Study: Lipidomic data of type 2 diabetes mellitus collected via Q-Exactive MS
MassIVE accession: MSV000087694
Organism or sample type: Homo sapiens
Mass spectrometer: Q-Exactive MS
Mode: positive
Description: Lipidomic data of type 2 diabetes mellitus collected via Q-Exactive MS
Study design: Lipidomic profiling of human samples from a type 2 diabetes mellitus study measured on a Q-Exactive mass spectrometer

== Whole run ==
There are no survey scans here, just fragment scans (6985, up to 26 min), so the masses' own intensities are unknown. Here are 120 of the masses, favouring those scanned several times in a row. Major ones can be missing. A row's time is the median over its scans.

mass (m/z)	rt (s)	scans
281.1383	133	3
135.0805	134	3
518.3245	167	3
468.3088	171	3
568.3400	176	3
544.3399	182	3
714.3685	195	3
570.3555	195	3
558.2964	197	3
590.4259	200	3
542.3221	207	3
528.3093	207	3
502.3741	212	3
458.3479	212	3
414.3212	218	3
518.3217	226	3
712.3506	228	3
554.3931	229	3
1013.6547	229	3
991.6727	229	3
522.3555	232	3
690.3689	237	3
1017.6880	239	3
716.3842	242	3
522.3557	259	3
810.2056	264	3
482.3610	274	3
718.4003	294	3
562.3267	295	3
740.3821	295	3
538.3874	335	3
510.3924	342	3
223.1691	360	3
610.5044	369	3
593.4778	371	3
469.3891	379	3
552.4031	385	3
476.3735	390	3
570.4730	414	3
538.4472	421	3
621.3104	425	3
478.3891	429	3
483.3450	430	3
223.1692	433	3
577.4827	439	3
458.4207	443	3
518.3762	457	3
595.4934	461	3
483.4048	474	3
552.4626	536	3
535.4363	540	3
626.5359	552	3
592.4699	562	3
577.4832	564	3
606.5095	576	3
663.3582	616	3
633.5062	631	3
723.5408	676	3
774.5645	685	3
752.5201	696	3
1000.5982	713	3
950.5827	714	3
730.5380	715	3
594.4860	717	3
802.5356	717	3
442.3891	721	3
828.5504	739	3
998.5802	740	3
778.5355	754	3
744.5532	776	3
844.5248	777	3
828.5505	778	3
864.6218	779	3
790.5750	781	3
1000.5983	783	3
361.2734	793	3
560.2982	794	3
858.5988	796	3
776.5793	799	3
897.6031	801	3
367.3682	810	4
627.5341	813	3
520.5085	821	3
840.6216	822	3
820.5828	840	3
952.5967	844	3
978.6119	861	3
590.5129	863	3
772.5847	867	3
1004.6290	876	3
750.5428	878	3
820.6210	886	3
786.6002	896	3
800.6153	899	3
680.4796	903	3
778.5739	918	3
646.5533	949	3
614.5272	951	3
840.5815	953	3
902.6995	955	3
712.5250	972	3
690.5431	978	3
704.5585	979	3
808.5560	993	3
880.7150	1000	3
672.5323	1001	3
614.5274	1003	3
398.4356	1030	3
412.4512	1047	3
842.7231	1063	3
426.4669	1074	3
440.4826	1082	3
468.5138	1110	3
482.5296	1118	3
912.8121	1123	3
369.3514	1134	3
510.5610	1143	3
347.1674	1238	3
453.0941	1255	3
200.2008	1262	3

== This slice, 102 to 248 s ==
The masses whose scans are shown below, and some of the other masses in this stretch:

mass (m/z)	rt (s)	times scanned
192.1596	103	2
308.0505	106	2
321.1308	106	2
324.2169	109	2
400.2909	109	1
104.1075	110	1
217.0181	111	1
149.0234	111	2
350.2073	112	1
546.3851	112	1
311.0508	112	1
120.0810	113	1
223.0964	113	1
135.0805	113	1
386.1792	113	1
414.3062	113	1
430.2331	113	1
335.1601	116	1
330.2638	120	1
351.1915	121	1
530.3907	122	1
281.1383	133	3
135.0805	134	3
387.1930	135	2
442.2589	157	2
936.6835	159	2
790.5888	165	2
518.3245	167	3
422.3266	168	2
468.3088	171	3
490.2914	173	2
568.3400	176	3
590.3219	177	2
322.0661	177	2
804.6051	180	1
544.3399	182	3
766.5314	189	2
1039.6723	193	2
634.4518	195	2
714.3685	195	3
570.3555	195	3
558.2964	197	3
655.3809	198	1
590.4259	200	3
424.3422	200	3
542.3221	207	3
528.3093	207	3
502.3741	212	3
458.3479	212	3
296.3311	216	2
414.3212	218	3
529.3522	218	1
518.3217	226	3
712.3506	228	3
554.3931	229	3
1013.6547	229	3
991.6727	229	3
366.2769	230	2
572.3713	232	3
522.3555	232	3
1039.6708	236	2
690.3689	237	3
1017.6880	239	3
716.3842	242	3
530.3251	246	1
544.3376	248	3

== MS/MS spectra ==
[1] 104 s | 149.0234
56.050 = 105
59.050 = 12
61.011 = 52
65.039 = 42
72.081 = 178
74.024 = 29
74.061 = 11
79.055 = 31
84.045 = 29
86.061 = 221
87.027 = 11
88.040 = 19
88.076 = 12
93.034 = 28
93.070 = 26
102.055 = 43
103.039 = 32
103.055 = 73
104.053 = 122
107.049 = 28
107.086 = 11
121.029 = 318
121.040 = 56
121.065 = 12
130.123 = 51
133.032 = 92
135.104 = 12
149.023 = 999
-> Ion formula C8H5O3+; adduct and structure open.

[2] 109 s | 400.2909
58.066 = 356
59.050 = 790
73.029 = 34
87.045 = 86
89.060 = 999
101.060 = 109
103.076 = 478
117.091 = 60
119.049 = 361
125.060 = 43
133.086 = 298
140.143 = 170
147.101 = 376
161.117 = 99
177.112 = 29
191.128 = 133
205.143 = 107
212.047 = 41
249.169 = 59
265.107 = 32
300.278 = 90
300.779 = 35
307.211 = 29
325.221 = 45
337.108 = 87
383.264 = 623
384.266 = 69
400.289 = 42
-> Best ion formula, uncertain: C18H42NO8+. (p = 0.81). Class: Organooxygen compounds.
Peak assignments: 59.050: C3H7O+; 87.045: C4H7O2+; 89.060: C4H9O2+; 101.060: C5H9O2+; 103.076: C5H11O2+; 117.091: C6H13O2+; 119.049: C8H7O+; 125.060: C7H9O2+; 133.086: C6H13O3+; 147.101: C7H15O3+; 161.117: C8H17O3+; 191.128: C9H19O4+; 205.143: C10H21O4+; 383.264: C18H39O8+ (loss of NH3); 400.289: C18H42NO8+ (precursor)

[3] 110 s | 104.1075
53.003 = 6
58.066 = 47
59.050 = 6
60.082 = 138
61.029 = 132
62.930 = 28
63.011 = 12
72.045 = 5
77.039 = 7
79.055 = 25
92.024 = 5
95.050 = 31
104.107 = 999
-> Mass differences fit C2H6O to 58.066.

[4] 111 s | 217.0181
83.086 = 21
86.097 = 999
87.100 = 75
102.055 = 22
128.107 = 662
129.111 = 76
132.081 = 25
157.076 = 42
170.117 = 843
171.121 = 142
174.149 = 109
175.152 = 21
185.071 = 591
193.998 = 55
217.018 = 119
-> Not annotated.

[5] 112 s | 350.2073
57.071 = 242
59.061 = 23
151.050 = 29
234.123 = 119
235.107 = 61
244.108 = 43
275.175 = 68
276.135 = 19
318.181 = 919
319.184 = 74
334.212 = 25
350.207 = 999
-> C18H28N3O4+; most likely C18H27N3O4 as [M+H]+. No structure assigned.

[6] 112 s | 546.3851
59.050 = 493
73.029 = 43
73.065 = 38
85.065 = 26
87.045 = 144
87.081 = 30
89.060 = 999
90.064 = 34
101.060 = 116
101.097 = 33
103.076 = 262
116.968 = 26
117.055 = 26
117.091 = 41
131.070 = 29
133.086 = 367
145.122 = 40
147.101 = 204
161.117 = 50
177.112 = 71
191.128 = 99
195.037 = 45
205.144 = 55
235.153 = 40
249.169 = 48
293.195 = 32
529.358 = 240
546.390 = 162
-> Best ion formula, uncertain: C25H56NO11+. (p = 0.61). Class: Organooxygen compounds.
Ranked candidates for C25H52O11 [M+NH4]+: CCCCOCCOCCOCCOCCOCCOCCOCCOCCOCCOCCOC (0.24); other (0.76)
Peak assignments: 59.050: C3H7O+; 73.029: C3H5O2+; 87.045: C4H7O2+; 89.060: C4H9O2+; 101.060: C5H9O2+; 103.076: C5H11O2+; 117.091: C6H13O2+; 133.086: C6H13O3+; 147.101: C7H15O3+; 161.117: C8H17O3+; 177.112: C8H17O4+; 191.128: C9H19O4+; 205.144: C10H21O4+; 546.390: C25H56NO11+ (precursor)

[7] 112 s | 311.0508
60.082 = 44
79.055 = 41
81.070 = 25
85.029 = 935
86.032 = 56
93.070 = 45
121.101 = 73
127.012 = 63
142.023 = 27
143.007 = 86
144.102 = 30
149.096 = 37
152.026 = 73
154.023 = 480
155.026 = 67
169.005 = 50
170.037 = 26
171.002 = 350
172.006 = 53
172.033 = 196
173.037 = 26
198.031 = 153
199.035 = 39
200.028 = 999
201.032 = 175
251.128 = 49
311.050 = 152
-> Ranked ion formulas (unconfirmed): C12H11N2O8+, score 0.67. Top candidate: [M+H]+ of C12H10N2O8. Assuming C12H11N2O8+: fragments: 85.029 C4H5O2+, 79.055 C6H7+.

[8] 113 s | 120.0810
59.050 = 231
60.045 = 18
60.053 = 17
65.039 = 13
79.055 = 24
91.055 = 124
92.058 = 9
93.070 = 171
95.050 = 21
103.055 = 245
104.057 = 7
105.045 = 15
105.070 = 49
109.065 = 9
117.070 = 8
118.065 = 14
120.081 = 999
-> Ion formula C8H10N+; adduct and structure open. (p = 1.00).
Peak assignments: 65.039: C5H5+ (loss of C3H5N); 79.055: C6H7+ (loss of C2H3N); 91.055: C7H7+ (loss of CH3N); 93.070: C7H9+ (loss of HCN); 103.055: C8H7+ (loss of NH3); 120.081: C8H10N+ (precursor)

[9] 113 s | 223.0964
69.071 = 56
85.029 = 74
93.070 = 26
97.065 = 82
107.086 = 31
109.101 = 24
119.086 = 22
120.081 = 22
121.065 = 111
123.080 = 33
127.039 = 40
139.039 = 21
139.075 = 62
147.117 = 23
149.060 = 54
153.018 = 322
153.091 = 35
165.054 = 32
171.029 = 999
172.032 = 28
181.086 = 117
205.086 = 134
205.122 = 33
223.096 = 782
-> C12H15O4+; most likely C12H14O4 as [M+H]+. No structure assigned.

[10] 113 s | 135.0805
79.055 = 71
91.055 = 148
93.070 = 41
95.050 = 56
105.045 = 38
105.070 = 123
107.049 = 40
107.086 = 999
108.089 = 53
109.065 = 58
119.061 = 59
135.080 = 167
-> Level 3: related to the [M+H]+ ion of Benzaldehyde, O=Cc1ccccc1, with +C2H4 (+28.0313 Da). Formula C9H10O, [M+H]+. The link is tentative.
Peak assignments: 79.055: C6H7+ (loss of C3H4O); 91.055: C7H7+ (loss of C2H4O); 93.070: C7H9+ (loss of C2H2O); 95.050: C6H7O+ (loss of C3H4); 105.070: C8H9+ (loss of CH2O); 107.049: C7H7O+ (loss of C2H4); 107.086: C8H11+ (loss of CO); 135.080: C9H11O+ (precursor)

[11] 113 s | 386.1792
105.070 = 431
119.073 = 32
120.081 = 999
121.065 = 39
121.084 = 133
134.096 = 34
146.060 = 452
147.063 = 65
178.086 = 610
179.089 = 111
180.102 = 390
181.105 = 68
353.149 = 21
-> [M+H]+ of C21H24N2O5; a weak lead is COC(=O)NC(Cc1ccccc1)C(=O)NC(Cc1ccccc1)C(=O)OC or something close to it. (p = 0.51) Class: Carboxylic acids and derivatives. What was isolated is the M+1 isotope of that ion.

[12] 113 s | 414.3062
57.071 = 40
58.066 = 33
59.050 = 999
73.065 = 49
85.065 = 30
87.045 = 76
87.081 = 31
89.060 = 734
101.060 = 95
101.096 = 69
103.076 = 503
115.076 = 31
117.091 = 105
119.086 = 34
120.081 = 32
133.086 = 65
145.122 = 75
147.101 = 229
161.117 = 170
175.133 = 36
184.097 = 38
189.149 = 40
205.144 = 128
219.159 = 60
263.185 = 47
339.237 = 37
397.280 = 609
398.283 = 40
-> C19H44NO8+; most likely C19H40O8 as [M+NH4]+. No structure assigned. (p = 0.88). Class: Organooxygen compounds.
Ranked candidates for C19H40O8 [M+NH4]+: CCCCOCCOCCOCCOCCOCCOCCOCCOC (0.23); other (0.77)
Peak assignments: 57.071: C4H9+; 59.050: C3H7O+; 73.065: C4H9O+; 87.045: C4H7O2+; 89.060: C4H9O2+; 101.060: C5H9O2+; 101.096: C6H13O+; 103.076: C5H11O2+; 117.091: C6H13O2+; 133.086: C6H13O3+; 145.122: C8H17O2+; 147.101: C7H15O3+; 161.117: C8H17O3+; 205.144: C10H21O4+

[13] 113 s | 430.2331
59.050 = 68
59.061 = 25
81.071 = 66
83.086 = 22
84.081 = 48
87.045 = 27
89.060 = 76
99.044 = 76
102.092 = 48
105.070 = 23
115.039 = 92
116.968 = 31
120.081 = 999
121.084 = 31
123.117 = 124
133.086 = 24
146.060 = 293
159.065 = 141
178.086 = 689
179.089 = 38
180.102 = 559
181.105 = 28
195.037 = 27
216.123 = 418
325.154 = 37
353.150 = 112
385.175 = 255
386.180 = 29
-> Mass differences fit C2H7N to 385.175. Fragments with one fitting formula: 123.117 C9H15+, 120.081 C8H10N+, 115.039 C5H7O3+, 99.044 C5H7O2+, 89.060 C4H9O2+, 81.071 C6H9+.

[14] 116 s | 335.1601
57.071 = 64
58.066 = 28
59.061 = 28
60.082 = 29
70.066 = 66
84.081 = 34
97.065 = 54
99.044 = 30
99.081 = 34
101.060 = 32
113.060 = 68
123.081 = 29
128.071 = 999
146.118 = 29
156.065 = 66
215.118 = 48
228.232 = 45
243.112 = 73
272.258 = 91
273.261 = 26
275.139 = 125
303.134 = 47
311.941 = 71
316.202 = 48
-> C17H23N2O5+; most likely C17H22N2O5 as [M+H]+. No structure assigned. (p = 0.96). Class: Carboxylic acids and derivatives.
Ranked candidates for C17H22N2O5 [M+H]+: COC(=O)C(Cc1ccccc1)NC(=O)N1CCCC1C(=O)OC (0.32); other (0.68)
Peak assignments: 57.071: C4H9+; 70.066: C4H8N+; 97.065: C6H9O+; 113.060: C6H9O2+; 128.071: C6H10NO2+; 156.065: C7H10NO3+ (loss of C10H13NO2); 215.118: C13H15N2O+ (loss of C4H8O4); 303.134: C16H19N2O4+ (loss of CH4O)

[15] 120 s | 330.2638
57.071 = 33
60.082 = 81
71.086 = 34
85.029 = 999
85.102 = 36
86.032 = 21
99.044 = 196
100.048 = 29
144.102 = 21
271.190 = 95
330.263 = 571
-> [M+H]+ of CAR 11:0, C18H35NO4 (rule-based lipid annotation).
Peak assignments: 60.082: C3H10N+; 85.029: C4H5O2+; 99.044: C5H7O2+; 330.263: C18H36NO4+ (precursor)

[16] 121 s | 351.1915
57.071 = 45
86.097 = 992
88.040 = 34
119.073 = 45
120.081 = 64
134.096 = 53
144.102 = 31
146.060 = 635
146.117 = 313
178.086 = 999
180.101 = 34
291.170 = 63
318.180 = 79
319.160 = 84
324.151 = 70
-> C18H27N2O5+; most likely C18H26N2O5 as [M+H]+. No structure assigned. (p = 0.99). Class: Carboxylic acids and derivatives.
Peak assignments: 57.071: C4H9+; 86.097: C5H12N+; 120.081: C8H10N+; 134.096: C9H12N+; 146.060: C9H8NO+; 146.117: C7H16NO2+; 178.086: C10H12NO2+ (loss of C8H15NO3)

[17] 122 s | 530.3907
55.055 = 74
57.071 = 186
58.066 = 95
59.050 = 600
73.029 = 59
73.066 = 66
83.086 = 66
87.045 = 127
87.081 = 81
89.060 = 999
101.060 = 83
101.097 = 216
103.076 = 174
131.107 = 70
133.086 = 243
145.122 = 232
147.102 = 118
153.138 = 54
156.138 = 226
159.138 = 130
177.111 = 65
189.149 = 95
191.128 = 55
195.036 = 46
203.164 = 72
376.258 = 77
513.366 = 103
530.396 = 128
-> Ion formula C25H56NO10+; adduct and structure open. (p = 0.94). Class: Organooxygen compounds.
Peak assignments: 55.055: C4H7+; 57.071: C4H9+; 59.050: C3H7O+; 73.029: C3H5O2+; 73.066: C4H9O+; 83.086: C6H11+; 87.045: C4H7O2+; 87.081: C5H11O+; 89.060: C4H9O2+; 101.060: C5H9O2+; 101.097: C6H13O+; 103.076: C5H11O2+; 131.107: C7H15O2+; 133.086: C6H13O3+; 145.122: C8H17O2+; 147.102: C7H15O3+; 156.138: C9H18NO+; 159.138: C9H19O2+; 189.149: C10H21O3+; 191.128: C9H19O4+; 513.366: C25H53O10+ (loss of NH3); 530.396: C25H56NO10+ (precursor)

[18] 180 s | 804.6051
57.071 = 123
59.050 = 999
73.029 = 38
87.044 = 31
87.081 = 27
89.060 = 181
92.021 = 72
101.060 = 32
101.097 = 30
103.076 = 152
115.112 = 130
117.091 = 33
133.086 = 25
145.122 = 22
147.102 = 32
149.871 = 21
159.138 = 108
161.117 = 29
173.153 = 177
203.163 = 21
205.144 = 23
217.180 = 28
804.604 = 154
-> Best ion formula, uncertain: C40H86NO14+. (p = 0.62).
Peak assignments: 57.071: C4H9+; 59.050: C3H7O+; 89.060: C4H9O2+; 103.076: C5H11O2+; 115.112: C7H15O+; 159.138: C9H19O2+; 173.153: C10H21O2+; 804.604: C40H86NO14+ (precursor)

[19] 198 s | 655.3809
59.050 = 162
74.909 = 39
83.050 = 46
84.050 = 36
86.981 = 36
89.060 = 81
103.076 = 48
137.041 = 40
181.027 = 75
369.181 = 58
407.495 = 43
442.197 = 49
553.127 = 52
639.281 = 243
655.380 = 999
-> Ion formula C33H60KO10+; adduct and structure open. This ion alone may not settle the call.

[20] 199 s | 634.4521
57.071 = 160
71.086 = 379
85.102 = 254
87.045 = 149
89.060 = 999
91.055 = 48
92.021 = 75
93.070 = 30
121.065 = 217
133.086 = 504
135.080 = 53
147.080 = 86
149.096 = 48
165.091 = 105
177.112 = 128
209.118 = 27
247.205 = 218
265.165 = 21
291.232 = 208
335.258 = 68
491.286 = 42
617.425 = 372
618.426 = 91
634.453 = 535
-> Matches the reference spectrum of Nonoxynol-9. Formula C33H60O10, ion [M+NH4]+, structure CCCCCCCCCc1ccc(OCCOCCOCCOCCOCCOCCOCCOCCOCCO)cc1. Belongs to Phenol ethers.
Peak assignments: 57.071: C4H9+; 71.086: C5H11+; 85.102: C6H13+; 87.045: C4H7O2+; 89.060: C4H9O2+; 91.055: C7H7+ benzyl/tropylium; 93.070: C7H9+; 121.065: C8H9O+; 133.086: C6H13O3+; 135.080: C9H11O+; 147.080: C10H11O+; 149.096: C10H13O+; 165.091: C10H13O2+; 177.112: C8H17O4+; 209.118: C12H17O3+; 291.232: C19H31O2+; 491.286: C24H43O10+ (loss of C9H21N); 634.453: C33H64NO10+ (precursor)

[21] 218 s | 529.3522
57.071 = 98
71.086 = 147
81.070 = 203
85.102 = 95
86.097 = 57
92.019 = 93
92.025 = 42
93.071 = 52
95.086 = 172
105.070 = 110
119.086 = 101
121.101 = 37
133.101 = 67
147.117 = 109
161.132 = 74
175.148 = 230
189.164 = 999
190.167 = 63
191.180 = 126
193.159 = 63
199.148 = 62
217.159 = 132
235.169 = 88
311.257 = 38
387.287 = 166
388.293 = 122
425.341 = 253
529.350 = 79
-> C32H49O6+; most likely C32H48O6 as [M+H]+. No structure assigned. (p = 0.73). Class: Prenol lipids.
Ranked candidates for C32H48O6 [M+H]+: CC1(C(=O)OCC(=O)O)CCC2(C)CCC3(C)C(=CC(=O)C4C5(C)CCC(O)C(C)(C)C5CCC43C)C2C1 (0.10); CC1(C(=O)O)CCC2(C)CCC3(C)C(=CC(=O)C4C5(C)CCC(OCC(=O)O)C(C)(C)C5CCC43C)C2C1 (0.06); other (0.84)
Peak assignments: 57.071: C4H9+; 71.086: C5H11+; 81.070: C6H9+; 85.102: C6H13+; 93.071: C7H9+; 95.086: C7H11+; 105.070: C8H9+; 119.086: C9H11+; 133.101: C10H13+; 147.117: C11H15+; 161.132: C12H17+; 175.148: C13H19+; 189.164: C14H21+; 191.180: C14H23+; 193.159: C13H21O+; 199.148: C15H19+; 217.159: C15H21O+; 529.350: C32H49O6+ (precursor)

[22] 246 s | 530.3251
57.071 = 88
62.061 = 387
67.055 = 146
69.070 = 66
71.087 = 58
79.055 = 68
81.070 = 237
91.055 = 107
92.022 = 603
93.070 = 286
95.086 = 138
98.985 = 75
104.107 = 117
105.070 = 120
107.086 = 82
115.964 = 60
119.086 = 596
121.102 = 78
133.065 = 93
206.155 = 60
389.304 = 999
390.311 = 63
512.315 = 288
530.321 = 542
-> Fragments with one fitting formula: 121.102 C9H13+, 119.086 C9H11+, 107.086 C8H11+, 105.070 C8H9+, 104.107 C5H14NO+, 95.086 C7H11+, 93.070 C7H9+, 91.055 C7H7+, 81.070 C6H9+, 69.070 C5H9+, 67.055 C5H7+, 62.061 C2H8NO+.

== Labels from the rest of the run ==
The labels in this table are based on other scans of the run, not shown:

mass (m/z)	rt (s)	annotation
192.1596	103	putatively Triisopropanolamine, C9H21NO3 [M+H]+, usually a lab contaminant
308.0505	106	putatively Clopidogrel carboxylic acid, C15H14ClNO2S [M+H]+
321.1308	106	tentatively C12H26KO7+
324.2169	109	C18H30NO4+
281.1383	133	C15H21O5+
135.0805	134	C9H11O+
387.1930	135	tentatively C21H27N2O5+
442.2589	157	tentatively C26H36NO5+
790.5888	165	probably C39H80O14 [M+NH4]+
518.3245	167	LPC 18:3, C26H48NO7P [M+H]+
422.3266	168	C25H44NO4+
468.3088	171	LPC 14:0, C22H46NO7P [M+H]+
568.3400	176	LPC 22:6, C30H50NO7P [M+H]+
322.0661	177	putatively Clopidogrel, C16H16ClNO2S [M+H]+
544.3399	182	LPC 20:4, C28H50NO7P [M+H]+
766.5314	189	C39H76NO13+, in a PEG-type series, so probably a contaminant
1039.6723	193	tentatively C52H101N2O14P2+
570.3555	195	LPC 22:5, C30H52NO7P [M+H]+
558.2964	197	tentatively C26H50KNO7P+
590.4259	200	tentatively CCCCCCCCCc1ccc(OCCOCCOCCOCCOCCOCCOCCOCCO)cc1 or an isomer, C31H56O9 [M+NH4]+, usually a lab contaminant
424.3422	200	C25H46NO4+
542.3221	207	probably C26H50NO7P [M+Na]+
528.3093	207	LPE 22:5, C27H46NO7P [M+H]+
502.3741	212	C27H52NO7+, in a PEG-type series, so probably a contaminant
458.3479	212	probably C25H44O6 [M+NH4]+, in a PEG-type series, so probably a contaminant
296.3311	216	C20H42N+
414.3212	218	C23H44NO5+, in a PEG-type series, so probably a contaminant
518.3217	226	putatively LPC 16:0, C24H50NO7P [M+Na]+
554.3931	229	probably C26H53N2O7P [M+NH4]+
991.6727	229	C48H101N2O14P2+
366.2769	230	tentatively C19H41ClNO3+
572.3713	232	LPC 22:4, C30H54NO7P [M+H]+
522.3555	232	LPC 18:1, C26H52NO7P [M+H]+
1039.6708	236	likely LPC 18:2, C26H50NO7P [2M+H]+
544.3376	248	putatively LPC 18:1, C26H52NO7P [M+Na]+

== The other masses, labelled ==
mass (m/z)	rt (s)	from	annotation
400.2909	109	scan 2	tentatively C18H42NO8+
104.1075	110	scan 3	unknown
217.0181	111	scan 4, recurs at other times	unknown (perhaps background, or a peak's tail)
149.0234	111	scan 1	probably C8H5O3+
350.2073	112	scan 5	probably C18H27N3O4 [M+H]+
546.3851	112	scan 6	tentatively C25H56NO11+
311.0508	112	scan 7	unknown
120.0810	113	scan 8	C8H10N+
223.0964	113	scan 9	probably C12H14O4 [M+H]+
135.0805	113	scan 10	probably C9H10O [M+H]+
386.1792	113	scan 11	perhaps an isotope peak of C21H25N2O5+
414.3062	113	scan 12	probably C19H40O8 [M+NH4]+
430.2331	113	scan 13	unknown
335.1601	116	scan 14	probably C17H22N2O5 [M+H]+
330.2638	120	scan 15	CAR 11:0, C18H35NO4 [M+H]+
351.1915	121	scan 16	probably C18H26N2O5 [M+H]+
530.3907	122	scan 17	C25H56NO10+
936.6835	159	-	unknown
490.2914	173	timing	probably [M+Na]+ of the molecule that gives 468.3088 (LPC 14:0)
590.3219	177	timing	probably [M+Na]+ of the molecule that gives 568.3400 (LPC 22:6)
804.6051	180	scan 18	tentatively C40H86NO14+
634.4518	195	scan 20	putatively Nonoxynol-9, C33H60O10 [M+NH4]+, usually a lab contaminant
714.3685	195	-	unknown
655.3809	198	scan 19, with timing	probably [M+K]+ of the molecule that gives 634.4518 (putatively Nonoxynol-9), usually a lab contaminant
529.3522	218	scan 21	probably C32H48O6 [M+H]+
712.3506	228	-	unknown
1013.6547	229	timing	probably [2M+Na]+ of the molecule that gives 518.3217 (putatively LPC 16:0)
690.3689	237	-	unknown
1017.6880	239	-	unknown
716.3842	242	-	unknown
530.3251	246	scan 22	unknown

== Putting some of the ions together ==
- At 171 s, 2 masses probably come from one molecule, LPC 14:0 (C22H46NO7P): 468.3088 [M+H]+ and 490.2914 [M+Na]+.
- At 176 s, 2 masses probably come from one molecule, LPC 22:6 (C30H50NO7P): 568.3400 [M+H]+ and 590.3219 [M+Na]+.
- At 195 s, 2 masses probably come from one molecule, putatively Nonoxynol-9 (C33H60O10), usually a lab contaminant: 634.4518 [M+NH4]+ and 655.3809 [M+K]+.
- At 226 s, 2 masses probably come from one molecule, putatively LPC 16:0 (C24H50NO7P): 518.3217 [M+Na]+ and 1013.6547 [2M+Na]+.